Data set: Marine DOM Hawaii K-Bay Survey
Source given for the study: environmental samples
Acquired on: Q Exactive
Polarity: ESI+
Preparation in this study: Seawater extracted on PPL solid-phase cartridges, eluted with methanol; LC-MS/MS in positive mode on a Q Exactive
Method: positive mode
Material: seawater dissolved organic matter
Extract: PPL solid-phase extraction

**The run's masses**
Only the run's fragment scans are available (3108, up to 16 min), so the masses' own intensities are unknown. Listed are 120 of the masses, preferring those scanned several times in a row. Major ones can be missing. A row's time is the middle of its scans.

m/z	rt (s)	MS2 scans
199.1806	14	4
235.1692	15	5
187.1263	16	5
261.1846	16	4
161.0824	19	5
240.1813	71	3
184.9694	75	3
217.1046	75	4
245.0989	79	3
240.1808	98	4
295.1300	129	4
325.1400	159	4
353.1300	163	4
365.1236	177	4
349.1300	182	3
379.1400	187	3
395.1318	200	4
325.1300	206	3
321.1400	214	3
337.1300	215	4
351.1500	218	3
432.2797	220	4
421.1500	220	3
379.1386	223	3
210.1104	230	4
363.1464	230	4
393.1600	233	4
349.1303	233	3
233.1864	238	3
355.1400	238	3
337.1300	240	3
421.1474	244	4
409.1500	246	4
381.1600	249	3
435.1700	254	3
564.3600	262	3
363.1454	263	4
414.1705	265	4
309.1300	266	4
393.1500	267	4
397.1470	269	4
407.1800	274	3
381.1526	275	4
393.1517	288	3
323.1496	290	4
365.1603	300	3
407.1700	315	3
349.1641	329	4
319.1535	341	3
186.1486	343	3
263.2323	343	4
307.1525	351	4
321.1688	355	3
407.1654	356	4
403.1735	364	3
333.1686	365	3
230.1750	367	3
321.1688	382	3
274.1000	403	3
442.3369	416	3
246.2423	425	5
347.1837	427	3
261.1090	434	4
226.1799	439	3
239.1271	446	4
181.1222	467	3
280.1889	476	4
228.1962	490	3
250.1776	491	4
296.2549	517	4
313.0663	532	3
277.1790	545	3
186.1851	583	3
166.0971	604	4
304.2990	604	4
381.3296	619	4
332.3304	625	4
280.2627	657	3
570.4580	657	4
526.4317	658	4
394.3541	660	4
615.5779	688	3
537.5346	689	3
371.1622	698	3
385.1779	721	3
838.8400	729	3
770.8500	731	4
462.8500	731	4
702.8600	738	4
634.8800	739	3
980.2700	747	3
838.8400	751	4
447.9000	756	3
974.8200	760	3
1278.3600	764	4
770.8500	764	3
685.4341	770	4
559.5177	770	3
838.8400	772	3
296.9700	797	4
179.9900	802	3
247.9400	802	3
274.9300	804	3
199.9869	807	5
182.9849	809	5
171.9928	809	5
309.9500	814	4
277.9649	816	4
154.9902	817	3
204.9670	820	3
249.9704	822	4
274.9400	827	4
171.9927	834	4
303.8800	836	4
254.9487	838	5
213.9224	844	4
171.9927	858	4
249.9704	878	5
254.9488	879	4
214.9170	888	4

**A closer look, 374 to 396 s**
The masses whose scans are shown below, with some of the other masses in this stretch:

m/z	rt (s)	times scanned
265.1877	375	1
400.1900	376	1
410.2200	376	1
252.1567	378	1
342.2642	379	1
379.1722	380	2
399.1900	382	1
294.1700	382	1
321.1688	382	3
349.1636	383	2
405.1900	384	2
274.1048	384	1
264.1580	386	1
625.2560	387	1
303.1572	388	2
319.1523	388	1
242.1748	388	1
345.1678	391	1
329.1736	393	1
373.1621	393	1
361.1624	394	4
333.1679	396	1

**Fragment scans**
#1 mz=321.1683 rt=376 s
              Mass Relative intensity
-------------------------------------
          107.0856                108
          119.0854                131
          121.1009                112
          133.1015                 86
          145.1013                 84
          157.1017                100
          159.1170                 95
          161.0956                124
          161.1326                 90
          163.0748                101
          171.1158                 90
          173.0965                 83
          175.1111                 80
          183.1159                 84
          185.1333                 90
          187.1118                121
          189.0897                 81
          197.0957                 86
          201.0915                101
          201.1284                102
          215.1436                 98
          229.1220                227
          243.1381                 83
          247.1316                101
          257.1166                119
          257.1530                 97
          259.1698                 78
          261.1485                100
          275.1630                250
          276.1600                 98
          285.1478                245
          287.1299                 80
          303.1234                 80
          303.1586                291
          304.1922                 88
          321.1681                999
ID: The ion is C18H25O5+. (p = 0.98).
Fragment ions:
- 107.0856 C8H11+
- 119.0854 C9H11+
- 121.1009 C9H13+
- 133.1015 C10H13+
- 145.1013 C11H13+
- 157.1017 C12H13+
- 159.1170 C12H15+
- 161.0956 C11H13O+
- 161.1326 C12H17+
- 163.0748 C10H11O2+
- 171.1158 C13H15+
- 173.0965 C12H13O+
- 175.1111 C12H15O+
- 183.1159 C14H15+
- 185.1333 C14H17+
- 187.1118 C13H15O+
- 201.0915 C13H13O2+
- 201.1284 C14H17O+
- 215.1436 C15H19O+
- 229.1220 C15H17O2+
- 243.1381 C16H19O2+
- 247.1316 C15H19O3+
- 257.1166 C16H17O3+
- 257.1530 C17H21O2+
- 259.1698 C17H23O2+
- 261.1485 C16H21O3+
- 275.1630 C17H23O3+
- 285.1478 C18H21O3+
- 303.1586 C18H23O4+
- 321.1681 C18H25O5+ precursor

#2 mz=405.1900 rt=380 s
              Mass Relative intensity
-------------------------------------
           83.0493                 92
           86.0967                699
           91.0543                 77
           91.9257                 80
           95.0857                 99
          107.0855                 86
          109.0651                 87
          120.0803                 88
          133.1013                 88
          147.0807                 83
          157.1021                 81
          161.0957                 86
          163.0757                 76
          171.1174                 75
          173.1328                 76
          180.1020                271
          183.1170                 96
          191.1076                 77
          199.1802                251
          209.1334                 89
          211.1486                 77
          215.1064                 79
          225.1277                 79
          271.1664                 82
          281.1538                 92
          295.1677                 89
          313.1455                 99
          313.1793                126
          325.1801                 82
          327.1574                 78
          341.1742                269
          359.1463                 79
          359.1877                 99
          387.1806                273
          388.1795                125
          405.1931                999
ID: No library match. Candidate ion formulas, none certain: C23H25N4O3+, score 0.15. Neutral losses: H2O to 387.1806, CH2O2 + H2O to 341.1742, C6H12O6 to 225.1277. By mass alone: 173.1328 C13H17+, 171.1174 C13H15+, 157.1021 C12H13+, 133.1013 C10H13+, 120.0803 C8H10N+, 109.0651 C7H9O+, 107.0855 C8H11+, 95.0857 C7H11+, 91.0543 C7H7+, 86.0967 C5H12N+.

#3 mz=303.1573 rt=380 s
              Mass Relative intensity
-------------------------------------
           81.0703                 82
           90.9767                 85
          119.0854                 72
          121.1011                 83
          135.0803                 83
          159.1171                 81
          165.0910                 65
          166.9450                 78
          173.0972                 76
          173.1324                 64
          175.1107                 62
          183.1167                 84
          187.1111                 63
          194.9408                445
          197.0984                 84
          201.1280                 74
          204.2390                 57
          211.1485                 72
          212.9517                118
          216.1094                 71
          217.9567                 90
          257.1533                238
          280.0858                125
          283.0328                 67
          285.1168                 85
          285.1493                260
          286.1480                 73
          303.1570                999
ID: Best ion formula, uncertain: C18H23O4+. (p = 0.59).
Fragment ions:
- 81.0703 C6H9+
- 119.0854 C9H11+
- 121.1011 C9H13+
- 135.0803 C9H11O+
- 159.1171 C12H15+
- 165.0910 C10H13O2+
- 173.0972 C12H13O+
- 173.1324 C13H17+
- 175.1107 C12H15O+
- 183.1167 C14H15+
- 187.1111 C13H15O+
- 201.1280 C14H17O+
- 211.1485 C16H19+
- 257.1533 C17H21O2+
- 285.1493 C18H21O3+
- 303.1570 C18H23O4+ precursor

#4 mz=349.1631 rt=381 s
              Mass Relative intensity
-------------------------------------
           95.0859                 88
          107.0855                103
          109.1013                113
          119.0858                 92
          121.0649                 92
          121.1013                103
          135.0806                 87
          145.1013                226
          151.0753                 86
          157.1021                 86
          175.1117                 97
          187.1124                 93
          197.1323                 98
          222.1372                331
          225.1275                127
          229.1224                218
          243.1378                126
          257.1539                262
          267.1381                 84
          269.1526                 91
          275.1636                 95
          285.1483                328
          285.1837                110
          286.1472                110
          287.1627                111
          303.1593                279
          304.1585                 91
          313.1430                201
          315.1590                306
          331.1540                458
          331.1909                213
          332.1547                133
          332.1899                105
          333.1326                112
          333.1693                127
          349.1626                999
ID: Likely formula C19H24O6 ([M+H]+, ion C19H25O6+). (p = 0.84).
Fragment ions:
- 95.0859 C7H11+
- 107.0855 C8H11+
- 109.1013 C8H13+
- 119.0858 C9H11+
- 121.0649 C8H9O+
- 121.1013 C9H13+
- 135.0806 C9H11O+
- 145.1013 C11H13+
- 151.0753 C9H11O2+
- 157.1021 C12H13+
- 175.1117 C12H15O+
- 187.1124 C13H15O+
- 197.1323 C15H17+
- 225.1275 C16H17O+
- 229.1224 C15H17O2+
- 243.1378 C16H19O2+
- 257.1539 C17H21O2+
- 267.1381 C18H19O2+
- 269.1526 C18H21O2+
- 275.1636 C17H23O3+
- 285.1483 C18H21O3+
- 287.1627 C18H23O3+
- 303.1593 C18H23O4+
- 313.1430 C19H21O4+
- 331.1540 C19H23O5+
- 333.1326 C18H21O6+
- 349.1626 C19H25O6+ precursor

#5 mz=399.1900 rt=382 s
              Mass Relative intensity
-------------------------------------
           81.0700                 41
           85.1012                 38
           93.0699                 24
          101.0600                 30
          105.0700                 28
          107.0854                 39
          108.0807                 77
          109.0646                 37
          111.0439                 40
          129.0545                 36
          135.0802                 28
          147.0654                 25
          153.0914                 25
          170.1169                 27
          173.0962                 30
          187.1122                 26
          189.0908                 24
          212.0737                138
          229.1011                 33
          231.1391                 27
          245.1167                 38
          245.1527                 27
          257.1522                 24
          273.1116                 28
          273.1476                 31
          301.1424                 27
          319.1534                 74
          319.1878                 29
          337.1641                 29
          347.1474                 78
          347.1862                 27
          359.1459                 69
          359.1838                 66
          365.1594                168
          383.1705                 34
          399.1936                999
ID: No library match. Formula: undetermined. By mass alone: 108.0807 C7H10N+, 107.0854 C8H11+, 105.0700 C8H9+, 101.0600 C5H9O2+, 93.0699 C7H9+, 85.1012 C6H13+, 81.0700 C6H9+.

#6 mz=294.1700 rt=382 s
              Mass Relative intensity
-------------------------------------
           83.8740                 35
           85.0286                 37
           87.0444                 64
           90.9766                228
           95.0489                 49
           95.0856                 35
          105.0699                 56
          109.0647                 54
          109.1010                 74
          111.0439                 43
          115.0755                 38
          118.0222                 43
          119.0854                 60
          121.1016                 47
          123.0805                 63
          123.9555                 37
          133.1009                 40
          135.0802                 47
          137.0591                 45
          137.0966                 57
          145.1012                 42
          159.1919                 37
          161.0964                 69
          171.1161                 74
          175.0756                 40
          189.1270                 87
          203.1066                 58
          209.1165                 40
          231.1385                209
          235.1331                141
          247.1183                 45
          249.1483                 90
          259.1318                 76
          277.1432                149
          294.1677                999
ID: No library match. Formula: undetermined. Neutral losses: NH3 to 277.1432, CH3NO to 249.1483, C3H9NO2 to 203.1066. By mass alone: 145.1012 C11H13+, 137.0966 C9H13O+, 133.1009 C10H13+, 121.1016 C9H13+, 119.0854 C9H11+, 109.1010 C8H13+, 105.0699 C8H9+, 95.0856 C7H11+, 87.0444 C4H7O2+, 85.0286 C4H5O2+.

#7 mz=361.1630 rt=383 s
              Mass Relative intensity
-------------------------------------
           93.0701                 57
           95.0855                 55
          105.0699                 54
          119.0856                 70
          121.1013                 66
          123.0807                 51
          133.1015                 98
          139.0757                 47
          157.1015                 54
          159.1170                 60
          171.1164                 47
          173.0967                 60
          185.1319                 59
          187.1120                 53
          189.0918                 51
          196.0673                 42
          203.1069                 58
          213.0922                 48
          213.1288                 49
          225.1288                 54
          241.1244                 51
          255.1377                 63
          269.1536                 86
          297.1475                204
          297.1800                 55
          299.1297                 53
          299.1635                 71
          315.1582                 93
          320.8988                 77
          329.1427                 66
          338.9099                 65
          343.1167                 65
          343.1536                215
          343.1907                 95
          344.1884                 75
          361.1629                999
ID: Likely formula C20H24O6 ([M+H]+, ion C20H25O6+). (p = 0.76).
Fragment ions:
- 93.0701 C7H9+
- 95.0855 C7H11+
- 105.0699 C8H9+
- 119.0856 C9H11+
- 121.1013 C9H13+
- 123.0807 C8H11O+
- 133.1015 C10H13+
- 139.0757 C8H11O2+
- 157.1015 C12H13+
- 159.1170 C12H15+
- 171.1164 C13H15+
- 173.0967 C12H13O+
- 185.1319 C14H17+
- 187.1120 C13H15O+
- 189.0918 C12H13O2+
- 203.1069 C13H15O2+
- 213.0922 C14H13O2+
- 213.1288 C15H17O+
- 225.1288 C16H17O+
- 255.1377 C17H19O2+
- 269.1536 C18H21O2+
- 297.1475 C19H21O3+
- 299.1297 C18H19O4+
- 299.1635 C19H23O3+
- 315.1582 C19H23O4+
- 343.1536 C20H23O5+
- 361.1629 C20H25O6+ precursor

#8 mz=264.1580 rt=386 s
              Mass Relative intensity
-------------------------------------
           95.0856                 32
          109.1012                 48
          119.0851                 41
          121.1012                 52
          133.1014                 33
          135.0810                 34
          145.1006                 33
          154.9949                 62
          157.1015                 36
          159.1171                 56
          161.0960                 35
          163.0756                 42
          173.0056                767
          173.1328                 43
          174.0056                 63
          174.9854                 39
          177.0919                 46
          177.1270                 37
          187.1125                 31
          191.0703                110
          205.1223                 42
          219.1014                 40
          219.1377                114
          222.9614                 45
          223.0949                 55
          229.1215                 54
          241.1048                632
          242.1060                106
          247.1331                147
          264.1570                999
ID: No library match. Formula: undetermined. Neutral losses: NH3 to 247.1331, CH3NO to 219.1377. By mass alone: 173.1328 C13H17+, 159.1171 C12H15+, 121.1012 C9H13+, 119.0851 C9H11+, 109.1012 C8H13+.

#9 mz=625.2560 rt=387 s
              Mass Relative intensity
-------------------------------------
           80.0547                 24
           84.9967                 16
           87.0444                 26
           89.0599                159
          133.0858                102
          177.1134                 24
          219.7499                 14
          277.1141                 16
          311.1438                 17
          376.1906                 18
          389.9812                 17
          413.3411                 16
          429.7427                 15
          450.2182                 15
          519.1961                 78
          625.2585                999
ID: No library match. Formula: undetermined. By mass alone: 89.0599 C4H9O2+, 87.0444 C4H7O2+.

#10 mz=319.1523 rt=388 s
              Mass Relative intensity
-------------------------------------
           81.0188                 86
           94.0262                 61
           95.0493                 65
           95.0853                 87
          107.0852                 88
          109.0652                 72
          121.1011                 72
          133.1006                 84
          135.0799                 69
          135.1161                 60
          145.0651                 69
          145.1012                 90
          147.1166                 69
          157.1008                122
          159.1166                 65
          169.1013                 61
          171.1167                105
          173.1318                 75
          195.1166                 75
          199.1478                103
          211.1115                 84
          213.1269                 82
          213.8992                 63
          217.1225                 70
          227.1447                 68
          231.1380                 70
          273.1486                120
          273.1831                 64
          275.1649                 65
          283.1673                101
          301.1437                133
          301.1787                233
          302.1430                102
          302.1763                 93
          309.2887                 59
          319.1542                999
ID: Likely formula C18H22O5 ([M+H]+, ion C18H23O5+). This scan alone may not settle the call. (p = 0.77).
Ranked candidates for C18H22O5 [M+H]+:
- 3-hydroxy-5,17-dioxo-4,5-secoestra-2,10-diene-3-oic acid, CC12CCC3C(=CC=C(O)C(=O)O)C(=O)CCC3C1CCC2=O (0.07)
- Laurycolactone A, CC1=CC(=O)C2(C)C1CC(=O)C1(C)C3C(=O)OC(C3C)C(O)C21 (0.06)
- other (0.87)
Fragment ions:
- 95.0493 C6H7O+
- 95.0853 C7H11+
- 107.0852 C8H11+
- 109.0652 C7H9O+
- 121.1011 C9H13+
- 133.1006 C10H13+
- 135.0799 C9H11O+
- 135.1161 C10H15+
- 145.0651 C10H9O+
- 145.1012 C11H13+
- 147.1166 C11H15+
- 157.1008 C12H13+
- 159.1166 C12H15+
- 169.1013 C13H13+
- 171.1167 C13H15+
- 173.1318 C13H17+
- 195.1166 C15H15+
- 199.1478 C15H19+
- 211.1115 C15H15O+
- 213.1269 C15H17O+
- 217.1225 C14H17O2+
- 231.1380 C15H19O2+
- 273.1486 C17H21O3+
- 275.1649 C17H23O3+
- 301.1437 C18H21O4+
- 319.1542 C18H23O5+ precursor

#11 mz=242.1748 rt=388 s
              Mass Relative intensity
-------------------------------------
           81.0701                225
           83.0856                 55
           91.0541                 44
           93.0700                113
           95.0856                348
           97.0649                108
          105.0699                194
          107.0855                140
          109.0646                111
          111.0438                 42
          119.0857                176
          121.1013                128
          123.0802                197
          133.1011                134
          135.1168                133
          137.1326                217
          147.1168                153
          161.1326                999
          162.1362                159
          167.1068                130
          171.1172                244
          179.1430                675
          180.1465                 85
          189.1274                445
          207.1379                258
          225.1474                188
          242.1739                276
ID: The ion is C13H24NO3+. (p = 0.99).
Fragment ions:
- 81.0701 C6H9+
- 83.0856 C6H11+
- 91.0541 C7H7+
- 93.0700 C7H9+
- 95.0856 C7H11+
- 97.0649 C6H9O+
- 105.0699 C8H9+
- 107.0855 C8H11+
- 109.0646 C7H9O+
- 111.0438 C6H7O2+
- 119.0857 C9H11+
- 121.1013 C9H13+
- 123.0802 C8H11O+
- 133.1011 C10H13+
- 135.1168 C10H15+
- 137.1326 C10H17+
- 147.1168 C11H15+
- 161.1326 C12H17+
- 167.1068 C10H15O2+
- 171.1172 C13H15+
- 179.1430 C12H19O+
- 189.1274 C13H17O+
- 207.1379 C13H19O2+
- 225.1474 C13H21O3+
- 242.1739 C13H24NO3+ precursor

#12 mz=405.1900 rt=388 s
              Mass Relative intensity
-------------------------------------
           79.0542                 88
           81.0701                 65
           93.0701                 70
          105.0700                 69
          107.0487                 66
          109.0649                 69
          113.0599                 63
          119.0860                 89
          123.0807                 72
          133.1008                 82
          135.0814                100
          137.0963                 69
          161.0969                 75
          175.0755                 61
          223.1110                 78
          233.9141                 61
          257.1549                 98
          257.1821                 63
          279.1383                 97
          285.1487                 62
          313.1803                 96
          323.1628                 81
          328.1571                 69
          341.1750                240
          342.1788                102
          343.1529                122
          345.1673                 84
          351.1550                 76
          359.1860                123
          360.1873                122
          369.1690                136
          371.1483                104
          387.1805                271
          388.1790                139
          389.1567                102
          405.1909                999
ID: Likely formula C22H28O7 ([M+H]+, ion C22H29O7+). (p = 0.84).
Fragment ions:
- 79.0542 C6H7+
- 81.0701 C6H9+
- 93.0701 C7H9+
- 105.0700 C8H9+
- 107.0487 C7H7O+
- 109.0649 C7H9O+
- 113.0599 C6H9O2+
- 119.0860 C9H11+
- 123.0807 C8H11O+
- 133.1008 C10H13+
- 135.0814 C9H11O+
- 137.0963 C9H13O+
- 161.0969 C11H13O+
- 175.0755 C11H11O2+
- 223.1110 C16H15O+
- 257.1549 C17H21O2+
- 279.1383 C19H19O2+
- 285.1487 C18H21O3+
- 313.1803 C20H25O3+
- 323.1628 C21H23O3+
- 341.1750 C21H25O4+
- 343.1529 C20H23O5+
- 359.1860 C21H27O5+
- 369.1690 C22H25O5+
- 371.1483 C21H23O6+
- 387.1805 C22H27O6+
- 405.1909 C22H29O7+ precursor

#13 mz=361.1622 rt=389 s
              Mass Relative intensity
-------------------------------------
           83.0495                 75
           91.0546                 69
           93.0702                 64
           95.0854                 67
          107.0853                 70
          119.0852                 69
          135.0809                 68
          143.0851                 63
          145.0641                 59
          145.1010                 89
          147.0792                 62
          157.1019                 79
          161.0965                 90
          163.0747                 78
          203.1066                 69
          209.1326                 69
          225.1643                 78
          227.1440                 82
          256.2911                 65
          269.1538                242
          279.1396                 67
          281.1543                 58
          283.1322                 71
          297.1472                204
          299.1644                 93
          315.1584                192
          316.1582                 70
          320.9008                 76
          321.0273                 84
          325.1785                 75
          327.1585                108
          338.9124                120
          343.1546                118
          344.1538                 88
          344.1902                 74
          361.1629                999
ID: Best ion formula, uncertain: C20H25O6+. (p = 0.60).
Fragment ions:
- 83.0495 C5H7O+
- 91.0546 C7H7+
- 93.0702 C7H9+
- 95.0854 C7H11+
- 107.0853 C8H11+
- 119.0852 C9H11+
- 135.0809 C9H11O+
- 143.0851 C11H11+
- 145.0641 C10H9O+
- 145.1010 C11H13+
- 157.1019 C12H13+
- 161.0965 C11H13O+
- 163.0747 C10H11O2+
- 203.1066 C13H15O2+
- 209.1326 C16H17+
- 225.1643 C17H21+
- 227.1440 C16H19O+
- 269.1538 C18H21O2+
- 279.1396 C19H19O2+
- 281.1543 C19H21O2+
- 283.1322 C18H19O3+
- 297.1472 C19H21O3+
- 299.1644 C19H23O3+
- 315.1584 C19H23O4+
- 343.1546 C20H23O5+
- 361.1629 C20H25O6+ precursor

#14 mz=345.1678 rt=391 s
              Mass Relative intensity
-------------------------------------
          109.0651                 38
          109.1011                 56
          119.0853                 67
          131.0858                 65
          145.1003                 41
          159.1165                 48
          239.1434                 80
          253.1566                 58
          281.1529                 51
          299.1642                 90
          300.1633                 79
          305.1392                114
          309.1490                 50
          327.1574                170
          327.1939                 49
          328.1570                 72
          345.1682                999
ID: The ion is C20H25O5+. (p = 0.96).
Fragment ions:
- 109.0651 C7H9O+
- 109.1011 C8H13+
- 119.0853 C9H11+
- 131.0858 C10H11+
- 145.1003 C11H13+
- 159.1165 C12H15+
- 239.1434 C17H19O+
- 281.1529 C19H21O2+
- 299.1642 C19H23O3+
- 305.1392 C17H21O5+
- 309.1490 C20H21O3+
- 327.1574 C20H23O4+
- 345.1682 C20H25O5+ precursor

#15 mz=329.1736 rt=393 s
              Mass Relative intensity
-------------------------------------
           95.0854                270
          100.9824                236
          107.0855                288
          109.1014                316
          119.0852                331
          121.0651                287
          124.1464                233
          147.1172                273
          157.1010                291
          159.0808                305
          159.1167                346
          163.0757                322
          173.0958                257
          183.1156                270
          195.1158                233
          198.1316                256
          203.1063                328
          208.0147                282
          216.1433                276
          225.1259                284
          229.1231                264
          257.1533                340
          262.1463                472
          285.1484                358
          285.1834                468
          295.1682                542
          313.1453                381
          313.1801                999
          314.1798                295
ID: Best ion formula, uncertain: C20H25O4+. (p = 0.61).
Fragment ions:
- 95.0854 C7H11+
- 107.0855 C8H11+
- 109.1014 C8H13+
- 119.0852 C9H11+
- 121.0651 C8H9O+
- 147.1172 C11H15+
- 157.1010 C12H13+
- 159.0808 C11H11O+
- 159.1167 C12H15+
- 163.0757 C10H11O2+
- 173.0958 C12H13O+
- 195.1158 C15H15+
- 203.1063 C13H15O2+
- 229.1231 C15H17O2+
- 257.1533 C17H21O2+
- 285.1484 C18H21O3+
- 285.1834 C19H25O2+
- 313.1453 C19H21O4+

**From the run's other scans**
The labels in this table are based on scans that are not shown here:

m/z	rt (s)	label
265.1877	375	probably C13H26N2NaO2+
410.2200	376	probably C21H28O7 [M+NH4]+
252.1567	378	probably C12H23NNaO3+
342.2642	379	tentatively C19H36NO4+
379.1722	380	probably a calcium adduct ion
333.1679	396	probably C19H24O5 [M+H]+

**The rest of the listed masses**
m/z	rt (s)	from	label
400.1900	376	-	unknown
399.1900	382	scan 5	unknown
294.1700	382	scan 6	unknown
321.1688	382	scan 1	C18H25O5+
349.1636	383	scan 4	probably C19H24O6 [M+H]+
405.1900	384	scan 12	probably C22H28O7 [M+H]+
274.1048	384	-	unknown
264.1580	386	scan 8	unknown
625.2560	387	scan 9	unknown
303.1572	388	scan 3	tentatively C18H23O4+
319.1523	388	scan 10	probably C18H22O5 [M+H]+
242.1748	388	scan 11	C13H24NO3+
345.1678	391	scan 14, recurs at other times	C20H25O5+ (perhaps background, or a peak's tail)
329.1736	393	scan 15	tentatively C20H25O4+
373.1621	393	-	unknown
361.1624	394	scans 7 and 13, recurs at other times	probably C20H24O6 [M+H]+ (perhaps background, or a peak's tail)